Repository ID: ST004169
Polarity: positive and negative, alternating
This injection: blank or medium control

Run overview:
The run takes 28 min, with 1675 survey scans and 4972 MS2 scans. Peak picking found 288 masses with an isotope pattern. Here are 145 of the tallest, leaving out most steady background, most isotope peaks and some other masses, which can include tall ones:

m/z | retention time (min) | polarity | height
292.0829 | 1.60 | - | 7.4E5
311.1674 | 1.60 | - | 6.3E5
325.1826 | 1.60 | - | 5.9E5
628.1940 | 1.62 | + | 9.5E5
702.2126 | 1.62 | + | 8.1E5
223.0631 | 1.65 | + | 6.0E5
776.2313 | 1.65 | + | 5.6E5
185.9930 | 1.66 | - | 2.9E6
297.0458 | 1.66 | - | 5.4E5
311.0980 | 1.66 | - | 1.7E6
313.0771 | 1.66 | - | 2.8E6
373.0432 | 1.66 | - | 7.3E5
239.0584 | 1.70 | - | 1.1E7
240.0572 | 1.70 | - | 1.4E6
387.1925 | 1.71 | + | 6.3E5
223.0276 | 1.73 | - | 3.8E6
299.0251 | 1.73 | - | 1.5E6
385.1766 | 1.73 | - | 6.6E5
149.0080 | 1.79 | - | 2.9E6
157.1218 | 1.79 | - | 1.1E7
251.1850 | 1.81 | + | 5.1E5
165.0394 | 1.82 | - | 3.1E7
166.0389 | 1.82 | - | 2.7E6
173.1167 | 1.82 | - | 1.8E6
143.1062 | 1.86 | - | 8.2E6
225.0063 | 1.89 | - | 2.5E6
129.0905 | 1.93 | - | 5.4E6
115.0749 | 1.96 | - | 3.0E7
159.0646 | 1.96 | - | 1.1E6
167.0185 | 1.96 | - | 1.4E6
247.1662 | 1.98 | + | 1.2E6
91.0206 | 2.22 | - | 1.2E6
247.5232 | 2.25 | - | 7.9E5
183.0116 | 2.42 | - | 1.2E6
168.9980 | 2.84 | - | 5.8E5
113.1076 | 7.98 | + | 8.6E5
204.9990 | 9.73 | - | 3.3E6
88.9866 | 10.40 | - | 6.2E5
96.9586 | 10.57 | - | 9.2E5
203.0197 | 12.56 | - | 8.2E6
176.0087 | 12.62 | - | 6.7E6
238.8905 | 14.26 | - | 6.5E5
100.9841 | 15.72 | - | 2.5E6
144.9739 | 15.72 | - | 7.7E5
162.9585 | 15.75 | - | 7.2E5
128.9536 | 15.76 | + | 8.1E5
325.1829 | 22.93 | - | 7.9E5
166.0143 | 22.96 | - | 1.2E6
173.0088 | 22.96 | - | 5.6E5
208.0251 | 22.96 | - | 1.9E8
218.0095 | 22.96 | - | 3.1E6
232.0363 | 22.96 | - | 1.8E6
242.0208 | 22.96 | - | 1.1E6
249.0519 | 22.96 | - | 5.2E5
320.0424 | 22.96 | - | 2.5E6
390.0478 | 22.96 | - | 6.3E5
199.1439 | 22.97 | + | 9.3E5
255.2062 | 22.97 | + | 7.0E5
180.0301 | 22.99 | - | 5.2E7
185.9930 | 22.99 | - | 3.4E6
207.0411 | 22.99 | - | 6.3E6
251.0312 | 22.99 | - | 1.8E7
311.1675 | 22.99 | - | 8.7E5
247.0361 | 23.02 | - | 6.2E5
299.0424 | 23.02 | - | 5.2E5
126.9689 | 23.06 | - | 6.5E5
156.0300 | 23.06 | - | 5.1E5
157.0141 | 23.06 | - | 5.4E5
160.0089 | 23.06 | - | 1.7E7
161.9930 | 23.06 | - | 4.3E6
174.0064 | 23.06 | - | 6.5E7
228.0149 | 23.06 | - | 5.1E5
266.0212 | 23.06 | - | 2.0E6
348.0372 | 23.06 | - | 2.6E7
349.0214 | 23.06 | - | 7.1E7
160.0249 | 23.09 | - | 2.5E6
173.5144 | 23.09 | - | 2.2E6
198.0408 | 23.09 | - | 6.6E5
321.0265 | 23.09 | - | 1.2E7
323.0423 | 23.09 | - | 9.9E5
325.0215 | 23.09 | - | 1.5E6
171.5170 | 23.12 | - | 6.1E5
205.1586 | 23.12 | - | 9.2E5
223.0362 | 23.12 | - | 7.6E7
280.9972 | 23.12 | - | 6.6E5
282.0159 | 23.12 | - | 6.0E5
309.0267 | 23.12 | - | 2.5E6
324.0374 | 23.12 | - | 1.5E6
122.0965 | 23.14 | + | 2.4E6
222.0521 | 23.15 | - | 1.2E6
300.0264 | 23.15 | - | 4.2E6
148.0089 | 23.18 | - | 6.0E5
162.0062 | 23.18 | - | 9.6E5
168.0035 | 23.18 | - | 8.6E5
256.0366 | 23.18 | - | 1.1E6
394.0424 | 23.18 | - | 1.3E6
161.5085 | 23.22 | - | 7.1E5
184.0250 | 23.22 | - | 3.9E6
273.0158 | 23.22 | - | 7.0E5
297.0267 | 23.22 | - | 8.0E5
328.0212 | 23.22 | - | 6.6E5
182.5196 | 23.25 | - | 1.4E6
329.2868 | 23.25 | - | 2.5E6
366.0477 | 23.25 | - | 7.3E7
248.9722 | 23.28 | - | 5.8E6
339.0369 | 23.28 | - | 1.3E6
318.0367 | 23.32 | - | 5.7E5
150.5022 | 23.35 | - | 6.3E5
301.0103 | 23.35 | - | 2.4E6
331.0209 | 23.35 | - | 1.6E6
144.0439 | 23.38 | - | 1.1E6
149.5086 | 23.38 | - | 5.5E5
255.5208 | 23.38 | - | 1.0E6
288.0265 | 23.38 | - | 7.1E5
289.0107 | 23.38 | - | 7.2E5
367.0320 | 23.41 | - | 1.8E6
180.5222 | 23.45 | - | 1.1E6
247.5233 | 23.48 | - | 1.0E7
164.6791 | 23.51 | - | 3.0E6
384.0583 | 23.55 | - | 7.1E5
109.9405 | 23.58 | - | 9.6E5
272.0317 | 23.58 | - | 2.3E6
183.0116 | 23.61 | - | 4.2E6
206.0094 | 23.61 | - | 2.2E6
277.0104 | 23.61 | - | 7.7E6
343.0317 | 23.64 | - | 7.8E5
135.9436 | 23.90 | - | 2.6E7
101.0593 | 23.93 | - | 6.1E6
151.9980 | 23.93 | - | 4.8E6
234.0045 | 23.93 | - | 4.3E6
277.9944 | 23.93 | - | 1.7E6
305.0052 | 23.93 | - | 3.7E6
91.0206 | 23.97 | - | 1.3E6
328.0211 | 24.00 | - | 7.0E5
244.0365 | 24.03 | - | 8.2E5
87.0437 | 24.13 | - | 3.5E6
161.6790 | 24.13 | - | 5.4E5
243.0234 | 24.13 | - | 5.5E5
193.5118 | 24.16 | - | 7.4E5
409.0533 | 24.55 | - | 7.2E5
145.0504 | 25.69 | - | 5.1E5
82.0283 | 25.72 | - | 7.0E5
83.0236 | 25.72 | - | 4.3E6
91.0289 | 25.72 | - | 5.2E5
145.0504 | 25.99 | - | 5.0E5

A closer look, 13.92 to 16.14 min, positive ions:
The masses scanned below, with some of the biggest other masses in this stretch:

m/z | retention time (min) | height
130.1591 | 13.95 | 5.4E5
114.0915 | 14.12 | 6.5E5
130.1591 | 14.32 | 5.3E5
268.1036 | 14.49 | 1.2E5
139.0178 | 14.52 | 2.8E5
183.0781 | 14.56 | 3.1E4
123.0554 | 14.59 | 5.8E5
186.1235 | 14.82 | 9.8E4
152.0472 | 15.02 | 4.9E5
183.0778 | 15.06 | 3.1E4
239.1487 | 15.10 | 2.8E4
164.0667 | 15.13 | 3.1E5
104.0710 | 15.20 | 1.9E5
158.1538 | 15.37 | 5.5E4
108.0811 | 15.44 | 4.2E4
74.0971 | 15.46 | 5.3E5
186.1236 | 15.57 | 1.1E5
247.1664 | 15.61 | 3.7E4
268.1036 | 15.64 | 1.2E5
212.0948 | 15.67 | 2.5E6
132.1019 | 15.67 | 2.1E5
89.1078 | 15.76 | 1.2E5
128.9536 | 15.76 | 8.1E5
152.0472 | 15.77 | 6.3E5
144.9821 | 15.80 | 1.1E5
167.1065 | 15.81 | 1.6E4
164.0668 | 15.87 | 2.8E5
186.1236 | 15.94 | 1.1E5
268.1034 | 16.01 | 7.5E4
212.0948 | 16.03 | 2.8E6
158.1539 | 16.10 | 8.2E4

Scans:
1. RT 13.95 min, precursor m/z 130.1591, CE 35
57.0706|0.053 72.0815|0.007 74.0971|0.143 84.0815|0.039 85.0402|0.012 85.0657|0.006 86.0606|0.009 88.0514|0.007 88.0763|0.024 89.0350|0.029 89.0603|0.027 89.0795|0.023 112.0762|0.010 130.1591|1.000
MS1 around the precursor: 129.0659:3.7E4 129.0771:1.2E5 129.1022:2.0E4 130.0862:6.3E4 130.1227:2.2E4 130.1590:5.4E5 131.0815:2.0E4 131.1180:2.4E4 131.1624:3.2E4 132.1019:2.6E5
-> Composition C8H20N+; not identified further. Likely class: Organonitrogen compounds.
Annotated peaks:
- 57.0706 C4H9+ (C4H11N lost)
- 72.0815 C4H10N+ (C4H10 lost)
- 74.0971 C4H12N+ (C4H8 lost)
- 130.1591 precursor

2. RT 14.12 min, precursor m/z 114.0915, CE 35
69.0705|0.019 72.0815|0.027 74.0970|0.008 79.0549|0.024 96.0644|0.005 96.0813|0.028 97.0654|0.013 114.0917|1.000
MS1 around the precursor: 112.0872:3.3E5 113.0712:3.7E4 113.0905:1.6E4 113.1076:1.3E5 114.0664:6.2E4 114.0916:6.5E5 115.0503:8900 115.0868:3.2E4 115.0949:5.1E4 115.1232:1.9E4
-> Level 3: C6H11NO | [M+H]+ | Caprolactam or isomer | O=C1CCCCCN1 Alternative with the same formula: Cyclohexanone oxime (ON=C1CCCCC1). Belongs to Organoheterocyclic compounds / Lactams.
Annotated peaks:
- 69.0705 C5H9+ (CH3NO lost)
- 72.0815 C4H10N+ (C2H2O lost)
- 79.0549 C6H7+ (H2O + NH3 lost)
- 96.0813 C6H10N+ (H2O lost)
- 97.0654 C6H9O+ (NH3 lost)
- 114.0917 precursor

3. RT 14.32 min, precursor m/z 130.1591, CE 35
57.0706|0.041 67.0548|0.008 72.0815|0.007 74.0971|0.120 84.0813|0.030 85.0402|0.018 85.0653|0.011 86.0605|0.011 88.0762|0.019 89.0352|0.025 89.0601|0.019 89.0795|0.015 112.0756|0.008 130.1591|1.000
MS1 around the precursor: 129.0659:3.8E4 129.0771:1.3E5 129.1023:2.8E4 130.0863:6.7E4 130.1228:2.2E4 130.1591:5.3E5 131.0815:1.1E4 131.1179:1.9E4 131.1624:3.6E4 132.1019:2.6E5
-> Composition C8H20N+; not identified further. Likely class: Organonitrogen compounds.
Annotated peaks:
- 57.0706 C4H9+ (C4H11N lost)
- 72.0815 C4H10N+ (C4H10 lost)
- 74.0971 C4H12N+ (C4H8 lost)
- 130.1591 precursor

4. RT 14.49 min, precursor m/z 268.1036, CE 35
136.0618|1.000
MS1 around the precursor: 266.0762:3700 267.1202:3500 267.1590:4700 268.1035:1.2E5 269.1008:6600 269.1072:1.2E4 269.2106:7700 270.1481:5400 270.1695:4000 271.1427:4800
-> Composition C10H14N5O4+; not identified further. A better scan would help confirm this.
Ranked candidates for C10H13N5O4 [M+H]+:
- Adenosine, Nc1ncnc2c1ncn2C1OC(CO)C(O)C1O, p=0.13
- 2-(hydroxymethyl)-5-(2-imino-1H-purin-9-yl)oxolane-3,4-diol, N=c1nc2c(c[nH]1)ncn2C1OC(CO)C(O)C1O, p=0.03
- something else, p=0.84

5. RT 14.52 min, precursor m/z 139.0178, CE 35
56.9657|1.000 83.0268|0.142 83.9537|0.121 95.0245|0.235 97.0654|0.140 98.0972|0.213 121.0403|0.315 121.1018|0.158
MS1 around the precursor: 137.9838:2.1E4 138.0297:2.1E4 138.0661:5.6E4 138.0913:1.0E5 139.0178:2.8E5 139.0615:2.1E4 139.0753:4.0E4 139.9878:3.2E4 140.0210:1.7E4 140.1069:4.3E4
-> Not annotated.

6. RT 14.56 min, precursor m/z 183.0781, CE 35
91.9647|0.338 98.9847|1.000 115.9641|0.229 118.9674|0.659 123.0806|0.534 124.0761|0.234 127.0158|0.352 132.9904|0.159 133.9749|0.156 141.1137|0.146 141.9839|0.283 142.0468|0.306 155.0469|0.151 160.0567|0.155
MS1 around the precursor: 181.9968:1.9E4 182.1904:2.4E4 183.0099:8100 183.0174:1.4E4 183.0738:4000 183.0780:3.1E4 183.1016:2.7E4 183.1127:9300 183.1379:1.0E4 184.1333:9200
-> Tentatively Triethyl phosphate, CCOP(=O)(OCC)OCC or a related isomer (C6H15O4P, [M+H]+). Some main peaks are unassigned, so the spectrum may be mixed. The spectrum may be mixed.

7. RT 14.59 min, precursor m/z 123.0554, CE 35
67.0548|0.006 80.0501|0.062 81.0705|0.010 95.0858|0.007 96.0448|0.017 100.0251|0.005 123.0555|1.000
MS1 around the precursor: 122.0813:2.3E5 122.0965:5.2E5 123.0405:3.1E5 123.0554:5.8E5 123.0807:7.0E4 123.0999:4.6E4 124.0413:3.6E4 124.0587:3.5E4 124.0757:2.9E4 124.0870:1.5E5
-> C6H6N2O, seen as [M+H]+; assigned to Nicotinamide, NC(=O)c1cccnc1. Likely class: Pyridines and derivatives.
Annotated peaks:
- 67.0548 C5H7+ (CN2O lost)
- 80.0501 C5H6N+ (HNCO lost)
- 96.0448 C5H6NO+ (HCN lost)
- 123.0555 precursor
Ranked candidates for C6H6N2O [M+H]+:
- Nicotinamide, NC(=O)c1cccnc1, p=0.90
- something else, p=0.10

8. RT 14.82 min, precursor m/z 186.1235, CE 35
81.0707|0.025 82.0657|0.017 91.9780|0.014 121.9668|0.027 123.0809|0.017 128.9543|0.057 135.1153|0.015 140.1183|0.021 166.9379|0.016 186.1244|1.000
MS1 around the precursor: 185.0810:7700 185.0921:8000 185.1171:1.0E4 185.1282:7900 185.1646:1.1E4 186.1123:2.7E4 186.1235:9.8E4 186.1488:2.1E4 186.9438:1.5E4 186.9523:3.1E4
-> Mass differences fit CH2O2 to 140.1183. By mass alone: 82.0657 C5H8N+, 81.0707 C6H9+.

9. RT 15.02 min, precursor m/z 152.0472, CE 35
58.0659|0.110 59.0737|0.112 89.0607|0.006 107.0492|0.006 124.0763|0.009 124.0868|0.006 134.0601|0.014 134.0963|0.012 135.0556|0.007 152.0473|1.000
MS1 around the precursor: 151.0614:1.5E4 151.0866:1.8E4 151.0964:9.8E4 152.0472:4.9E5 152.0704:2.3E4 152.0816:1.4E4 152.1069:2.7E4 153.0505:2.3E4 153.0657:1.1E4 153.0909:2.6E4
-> Tentative composition C6H11KNO+. This ion alone may not settle the call.
Annotated peaks:
- 58.0659 C3H8N+ (C3H3KO lost)
- 152.0473 precursor

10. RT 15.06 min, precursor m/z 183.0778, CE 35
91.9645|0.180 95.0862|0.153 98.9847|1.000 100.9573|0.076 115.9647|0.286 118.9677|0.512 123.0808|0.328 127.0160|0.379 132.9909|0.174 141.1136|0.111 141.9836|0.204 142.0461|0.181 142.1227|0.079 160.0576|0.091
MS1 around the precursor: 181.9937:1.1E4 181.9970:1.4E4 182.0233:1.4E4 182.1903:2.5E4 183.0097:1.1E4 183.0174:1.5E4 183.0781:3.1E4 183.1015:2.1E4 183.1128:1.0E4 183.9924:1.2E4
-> Tentatively Triethyl phosphate, CCOP(=O)(OCC)OCC or a related isomer (C6H15O4P, [M+H]+). Some main peaks are unassigned, so the spectrum may be mixed. The spectrum may be mixed.

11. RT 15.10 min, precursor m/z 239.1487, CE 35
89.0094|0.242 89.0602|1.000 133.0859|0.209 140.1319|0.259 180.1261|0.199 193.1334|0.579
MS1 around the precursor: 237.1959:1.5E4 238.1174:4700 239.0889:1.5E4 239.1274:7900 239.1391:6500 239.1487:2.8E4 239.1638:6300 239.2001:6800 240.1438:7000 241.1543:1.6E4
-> [M+H]+ of C10H22O6; probably pentaethylene glycol, OCCOCCOCCOCCOCCO or a near isomer. Some main peaks are unassigned, so the spectrum may be mixed. The spectrum may be mixed.

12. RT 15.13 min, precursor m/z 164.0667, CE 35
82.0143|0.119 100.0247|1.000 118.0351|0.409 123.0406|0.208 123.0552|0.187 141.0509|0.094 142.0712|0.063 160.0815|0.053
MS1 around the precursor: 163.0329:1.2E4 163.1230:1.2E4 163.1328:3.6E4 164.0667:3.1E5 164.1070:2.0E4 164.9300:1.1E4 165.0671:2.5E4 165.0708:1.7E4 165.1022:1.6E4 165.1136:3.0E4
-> Likely magnesium adduct ion: MgC6H10N3O+.

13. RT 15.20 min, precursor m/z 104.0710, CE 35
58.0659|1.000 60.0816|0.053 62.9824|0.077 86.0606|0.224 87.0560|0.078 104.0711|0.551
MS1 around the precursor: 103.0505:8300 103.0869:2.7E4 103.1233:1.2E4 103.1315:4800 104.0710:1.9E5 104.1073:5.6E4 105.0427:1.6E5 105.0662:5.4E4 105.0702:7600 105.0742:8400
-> Likely formula C4H9NO2 ([M+H]+, ion C4H10NO2+).
Annotated peaks:
- 58.0659 C3H8N+ (CH2O2 lost)
- 60.0816 C3H10N+ (CO2 lost)
- 86.0606 C4H8NO+ (H2O lost)
- 104.0711 precursor

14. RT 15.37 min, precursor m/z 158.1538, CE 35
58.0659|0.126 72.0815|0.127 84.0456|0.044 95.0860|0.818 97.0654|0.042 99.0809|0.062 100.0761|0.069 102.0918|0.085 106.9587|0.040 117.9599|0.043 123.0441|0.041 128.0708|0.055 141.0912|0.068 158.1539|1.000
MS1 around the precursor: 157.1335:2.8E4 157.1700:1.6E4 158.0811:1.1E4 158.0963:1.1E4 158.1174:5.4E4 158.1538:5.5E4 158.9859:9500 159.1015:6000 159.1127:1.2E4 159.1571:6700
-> Likely formula C9H19NO ([M+H]+, ion C9H20NO+). The spectrum may be mixed.
Annotated peaks:
- 58.0659 C3H8N+
- 72.0815 C4H10N+ (C5H10O lost)
- 95.0860 C7H11+
- 99.0809 C6H11O+ (C3H9N lost)
- 100.0761 C5H10NO+ (C4H10 lost)
- 102.0918 C5H12NO+ (C4H8 lost)
- 158.1539 precursor

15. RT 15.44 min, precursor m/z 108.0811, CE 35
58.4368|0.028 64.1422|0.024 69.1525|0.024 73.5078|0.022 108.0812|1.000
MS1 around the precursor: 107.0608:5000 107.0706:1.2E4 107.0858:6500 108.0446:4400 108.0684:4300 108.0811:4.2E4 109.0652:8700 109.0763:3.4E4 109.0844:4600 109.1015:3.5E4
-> Tentative composition C7H10N+. This ion alone may not settle the call.

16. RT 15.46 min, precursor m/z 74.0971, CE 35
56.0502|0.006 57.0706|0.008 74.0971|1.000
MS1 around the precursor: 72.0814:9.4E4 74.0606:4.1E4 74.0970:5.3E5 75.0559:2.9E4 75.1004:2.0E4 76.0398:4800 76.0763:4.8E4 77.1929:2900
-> Tentative composition C4H12N+. Likely class: Organonitrogen compounds.
Annotated peaks:
- 57.0706 C4H9+ (NH3 lost)
- 74.0971 precursor

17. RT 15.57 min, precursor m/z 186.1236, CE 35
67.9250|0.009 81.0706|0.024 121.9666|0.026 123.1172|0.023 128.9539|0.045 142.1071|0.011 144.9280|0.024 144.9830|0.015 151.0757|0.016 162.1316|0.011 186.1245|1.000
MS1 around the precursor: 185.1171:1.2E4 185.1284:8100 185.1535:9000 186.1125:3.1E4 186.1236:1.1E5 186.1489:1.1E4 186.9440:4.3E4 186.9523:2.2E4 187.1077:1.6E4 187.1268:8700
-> By mass alone: 123.1172 C9H15+, 81.0706 C6H9+.

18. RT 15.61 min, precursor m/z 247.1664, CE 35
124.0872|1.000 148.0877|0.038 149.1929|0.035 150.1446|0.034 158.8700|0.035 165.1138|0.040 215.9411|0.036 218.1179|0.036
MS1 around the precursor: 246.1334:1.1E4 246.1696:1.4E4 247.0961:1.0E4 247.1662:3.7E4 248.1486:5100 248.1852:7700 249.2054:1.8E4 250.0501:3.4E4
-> Tentative composition C12H19N6+.
Annotated peaks:
- 124.0872 C6H10N3+
- 165.1138 C8H13N4+ (C4H6N2 lost)

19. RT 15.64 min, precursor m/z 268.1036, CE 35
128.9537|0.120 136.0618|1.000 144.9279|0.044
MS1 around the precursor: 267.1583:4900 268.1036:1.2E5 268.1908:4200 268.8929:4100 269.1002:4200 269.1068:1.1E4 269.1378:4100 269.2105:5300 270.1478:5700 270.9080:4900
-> Tentatively Adenosine, Nc1ncnc2c1ncn2C1OC(CO)C(O)C1O or a related isomer (C10H13N5O4, [M+H]+).
Ranked candidates for C10H13N5O4 [M+H]+:
- Adenosine, Nc1ncnc2c1ncn2C1OC(CO)C(O)C1O, p=0.24
- something else, p=0.76

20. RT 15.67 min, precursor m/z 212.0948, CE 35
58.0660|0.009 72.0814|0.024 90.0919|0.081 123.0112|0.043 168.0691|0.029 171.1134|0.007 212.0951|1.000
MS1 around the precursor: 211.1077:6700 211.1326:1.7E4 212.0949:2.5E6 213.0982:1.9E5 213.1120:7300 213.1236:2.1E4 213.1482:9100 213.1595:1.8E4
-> Composition C7H18NO4S+; not identified further. Likely class: Organic sulfonic acids and derivatives.
Annotated peaks:
- 58.0660 C3H8N+
- 72.0814 C4H10N+
- 90.0919 C4H12NO+
- 123.0112 C3H7O3S+ (C4H11NO lost)
- 168.0691 C5H14NO3S+ (C2H4O lost)
- 212.0951 precursor

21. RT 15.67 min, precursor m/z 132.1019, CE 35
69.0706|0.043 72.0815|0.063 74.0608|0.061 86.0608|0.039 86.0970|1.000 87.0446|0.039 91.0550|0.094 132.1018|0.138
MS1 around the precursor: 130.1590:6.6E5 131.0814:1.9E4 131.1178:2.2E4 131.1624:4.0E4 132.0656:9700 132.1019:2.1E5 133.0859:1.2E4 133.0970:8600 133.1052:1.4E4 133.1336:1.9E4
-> Tentatively Leucine, CC(C)CC(N)C(=O)O or a related isomer (C6H13NO2, [M+H]+). Likely class: Carboxylic acids and derivatives.
Annotated peaks:
- 69.0706 C5H9+ (CH5NO2 lost)
- 72.0815 C4H10N+ (C2H4O2 lost)
- 74.0608 C3H8NO+ (C3H6O lost)
- 86.0970 C5H12N+ (CH2O2 lost)
- 132.1018 precursor
Ranked candidates for C6H13NO2 [M+H]+:
- Leucine, CC(C)CC(N)C(=O)O, p=0.27
- Isoleucine, CCC(C)C(N)C(=O)O, p=0.09
- something else, p=0.64

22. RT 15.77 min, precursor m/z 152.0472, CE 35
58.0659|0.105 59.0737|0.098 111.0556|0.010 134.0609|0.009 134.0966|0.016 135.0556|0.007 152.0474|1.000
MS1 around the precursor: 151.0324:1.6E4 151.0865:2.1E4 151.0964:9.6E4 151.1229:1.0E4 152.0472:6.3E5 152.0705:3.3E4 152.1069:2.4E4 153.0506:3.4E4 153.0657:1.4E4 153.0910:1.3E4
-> Likely formula C6H11NO ([M+K]+, ion C6H11KNO+). This ion alone may not settle the call.
Annotated peaks:
- 58.0659 C3H8N+ (C3H3KO lost)
- 152.0474 precursor

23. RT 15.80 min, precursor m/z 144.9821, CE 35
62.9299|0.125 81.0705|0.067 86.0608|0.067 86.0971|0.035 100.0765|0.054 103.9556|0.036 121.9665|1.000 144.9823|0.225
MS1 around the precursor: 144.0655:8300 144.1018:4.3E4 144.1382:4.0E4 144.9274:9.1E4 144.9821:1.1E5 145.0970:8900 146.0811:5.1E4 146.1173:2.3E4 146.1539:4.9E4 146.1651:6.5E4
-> Reads as inorganic or metal-containing ion. The spectrum may be mixed.

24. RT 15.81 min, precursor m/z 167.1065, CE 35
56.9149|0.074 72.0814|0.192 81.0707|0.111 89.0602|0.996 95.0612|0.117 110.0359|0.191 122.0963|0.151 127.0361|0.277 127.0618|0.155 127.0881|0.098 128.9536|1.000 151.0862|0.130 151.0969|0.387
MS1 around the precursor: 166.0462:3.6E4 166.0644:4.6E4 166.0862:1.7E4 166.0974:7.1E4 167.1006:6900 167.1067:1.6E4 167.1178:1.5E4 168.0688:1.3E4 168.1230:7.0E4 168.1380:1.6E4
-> Mass differences fit C6H6 to 89.0602. By mass alone: 127.0881 C6H11N2O+, 95.0612 C5H7N2+, 89.0602 C4H9O2+, 81.0707 C6H9+, 72.0814 C4H10N+. Possible markers: 89.0602 (polyethylene glycol unit). The spectrum may be mixed.

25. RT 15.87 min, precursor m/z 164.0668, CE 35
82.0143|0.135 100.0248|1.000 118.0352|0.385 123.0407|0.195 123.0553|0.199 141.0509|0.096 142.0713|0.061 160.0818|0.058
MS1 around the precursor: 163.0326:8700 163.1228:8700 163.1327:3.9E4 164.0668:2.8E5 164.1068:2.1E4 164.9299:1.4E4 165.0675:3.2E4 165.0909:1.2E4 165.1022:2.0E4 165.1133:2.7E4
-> Likely magnesium adduct ion: MgC6H10N3O+.

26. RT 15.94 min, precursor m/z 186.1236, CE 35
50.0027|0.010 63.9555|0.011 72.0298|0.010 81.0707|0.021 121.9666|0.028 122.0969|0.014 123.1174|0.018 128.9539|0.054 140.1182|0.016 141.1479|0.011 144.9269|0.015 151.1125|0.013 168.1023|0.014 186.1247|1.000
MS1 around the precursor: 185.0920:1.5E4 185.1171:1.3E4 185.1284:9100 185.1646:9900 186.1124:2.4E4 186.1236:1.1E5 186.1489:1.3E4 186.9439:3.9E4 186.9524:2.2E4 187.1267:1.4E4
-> Mass differences fit CH2O2 to 140.1182. By mass alone: 81.0707 C6H9+.

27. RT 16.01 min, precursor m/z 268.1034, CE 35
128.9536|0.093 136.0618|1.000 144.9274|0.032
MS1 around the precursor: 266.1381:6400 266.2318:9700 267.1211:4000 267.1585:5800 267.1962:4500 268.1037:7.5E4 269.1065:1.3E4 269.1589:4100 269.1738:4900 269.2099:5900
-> Tentatively Adenosine, Nc1ncnc2c1ncn2C1OC(CO)C(O)C1O or a related isomer (C10H13N5O4, [M+H]+).
Ranked candidates for C10H13N5O4 [M+H]+:
- Adenosine, Nc1ncnc2c1ncn2C1OC(CO)C(O)C1O, p=0.24
- something else, p=0.76

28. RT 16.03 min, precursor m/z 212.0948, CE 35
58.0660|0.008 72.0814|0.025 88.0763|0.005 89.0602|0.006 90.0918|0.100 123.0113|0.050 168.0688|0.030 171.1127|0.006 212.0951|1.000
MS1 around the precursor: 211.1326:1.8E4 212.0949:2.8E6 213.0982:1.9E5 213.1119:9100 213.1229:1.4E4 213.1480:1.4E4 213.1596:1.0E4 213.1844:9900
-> Composition C7H18NO4S+; not identified further. Likely class: Organic sulfonic acids and derivatives.
Annotated peaks:
- 58.0660 C3H8N+
- 72.0814 C4H10N+
- 88.0763 C4H10NO+
- 89.0602 C4H9O2+
- 90.0918 C4H12NO+
- 123.0113 C3H7O3S+ (C4H11NO lost)
- 168.0688 C5H14NO3S+ (C2H4O lost)
- 212.0951 precursor

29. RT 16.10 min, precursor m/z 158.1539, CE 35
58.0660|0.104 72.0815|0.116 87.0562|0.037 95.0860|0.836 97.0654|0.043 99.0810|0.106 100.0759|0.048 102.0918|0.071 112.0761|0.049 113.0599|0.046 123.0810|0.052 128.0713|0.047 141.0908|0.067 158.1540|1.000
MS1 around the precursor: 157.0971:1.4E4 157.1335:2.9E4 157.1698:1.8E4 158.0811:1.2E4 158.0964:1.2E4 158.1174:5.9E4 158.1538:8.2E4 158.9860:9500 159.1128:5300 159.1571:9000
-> Likely formula C9H19NO ([M+H]+, ion C9H20NO+). The spectrum may be mixed.
Annotated peaks:
- 58.0660 C3H8N+
- 72.0815 C4H10N+ (C5H10O lost)
- 95.0860 C7H11+
- 99.0810 C6H11O+ (C3H9N lost)
- 100.0759 C5H10NO+ (C4H10 lost)
- 102.0918 C5H12NO+ (C4H8 lost)
- 158.1540 precursor

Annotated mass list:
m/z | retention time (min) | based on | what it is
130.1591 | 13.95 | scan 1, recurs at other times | C8H20N+ (perhaps background, or a peak's tail)
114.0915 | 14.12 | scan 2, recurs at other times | tentatively Caprolactam or an isomer, C6H11NO [M+H]+, usually a lab contaminant (perhaps background, or a peak's tail)
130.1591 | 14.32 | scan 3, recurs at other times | C8H20N+ (perhaps background, or a peak's tail)
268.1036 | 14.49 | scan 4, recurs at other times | probably C10H14N5O4+ (perhaps background, or a peak's tail)
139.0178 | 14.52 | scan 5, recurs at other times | unknown (perhaps background, or a peak's tail)
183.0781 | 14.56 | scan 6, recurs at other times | tentatively Triethyl phosphate or an isomer, C6H15O4P [M+H]+ (the spectrum may be mixed), usually a lab contaminant (perhaps background, or a peak's tail)
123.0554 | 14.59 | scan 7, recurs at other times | Nicotinamide, C6H6N2O [M+H]+ (perhaps background, or a peak's tail)
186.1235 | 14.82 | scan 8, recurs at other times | unknown (perhaps background, or a peak's tail)
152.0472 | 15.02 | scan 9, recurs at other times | tentatively C6H11KNO+ (perhaps background, or a peak's tail)
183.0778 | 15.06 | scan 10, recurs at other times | tentatively Triethyl phosphate or an isomer, C6H15O4P [M+H]+ (the spectrum may be mixed), usually a lab contaminant (perhaps background, or a peak's tail)
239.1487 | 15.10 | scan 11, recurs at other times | likely pentaethylene glycol or an isomer, C10H22O6 [M+H]+ (the spectrum may be mixed), usually a lab contaminant (perhaps background, or a peak's tail)
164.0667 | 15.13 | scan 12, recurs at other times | probably a magnesium adduct ion (perhaps background, or a peak's tail)
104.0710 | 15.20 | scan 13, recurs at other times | probably C4H9NO2 [M+H]+ (perhaps background, or a peak's tail)
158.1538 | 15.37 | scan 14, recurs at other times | probably C9H19NO [M+H]+ (the spectrum may be mixed) (perhaps background, or a peak's tail)
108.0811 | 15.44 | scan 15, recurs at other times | tentatively C7H10N+ (perhaps background, or a peak's tail)
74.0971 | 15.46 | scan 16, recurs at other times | tentatively C4H12N+ (perhaps background, or a peak's tail)
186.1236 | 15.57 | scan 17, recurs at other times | unknown (perhaps background, or a peak's tail)
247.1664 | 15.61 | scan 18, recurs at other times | tentatively C12H19N6+ (perhaps background, or a peak's tail)
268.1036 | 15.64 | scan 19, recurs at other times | tentatively Adenosine or an isomer, C10H13N5O4 [M+H]+ (perhaps background, or a peak's tail)
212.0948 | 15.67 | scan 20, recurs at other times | C7H18NO4S+ (perhaps background, or a peak's tail)
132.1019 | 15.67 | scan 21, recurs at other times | tentatively Leucine or an isomer, C6H13NO2 [M+H]+ (perhaps background, or a peak's tail)
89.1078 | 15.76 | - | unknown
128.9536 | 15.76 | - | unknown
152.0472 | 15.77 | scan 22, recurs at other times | probably C6H11NO [M+K]+ (perhaps background, or a peak's tail)
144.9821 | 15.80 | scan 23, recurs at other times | probably an inorganic or metal-containing ion (perhaps background, or a peak's tail)
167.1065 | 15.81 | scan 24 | unknown
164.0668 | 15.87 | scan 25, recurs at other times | probably a magnesium adduct ion (perhaps background, or a peak's tail)
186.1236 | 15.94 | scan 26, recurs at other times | unknown (perhaps background, or a peak's tail)
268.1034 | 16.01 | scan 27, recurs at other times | tentatively Adenosine or an isomer, C10H13N5O4 [M+H]+ (perhaps background, or a peak's tail)
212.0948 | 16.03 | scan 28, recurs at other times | C7H18NO4S+ (perhaps background, or a peak's tail)
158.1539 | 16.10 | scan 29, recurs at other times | probably C9H19NO [M+H]+ (the spectrum may be mixed) (perhaps background, or a peak's tail)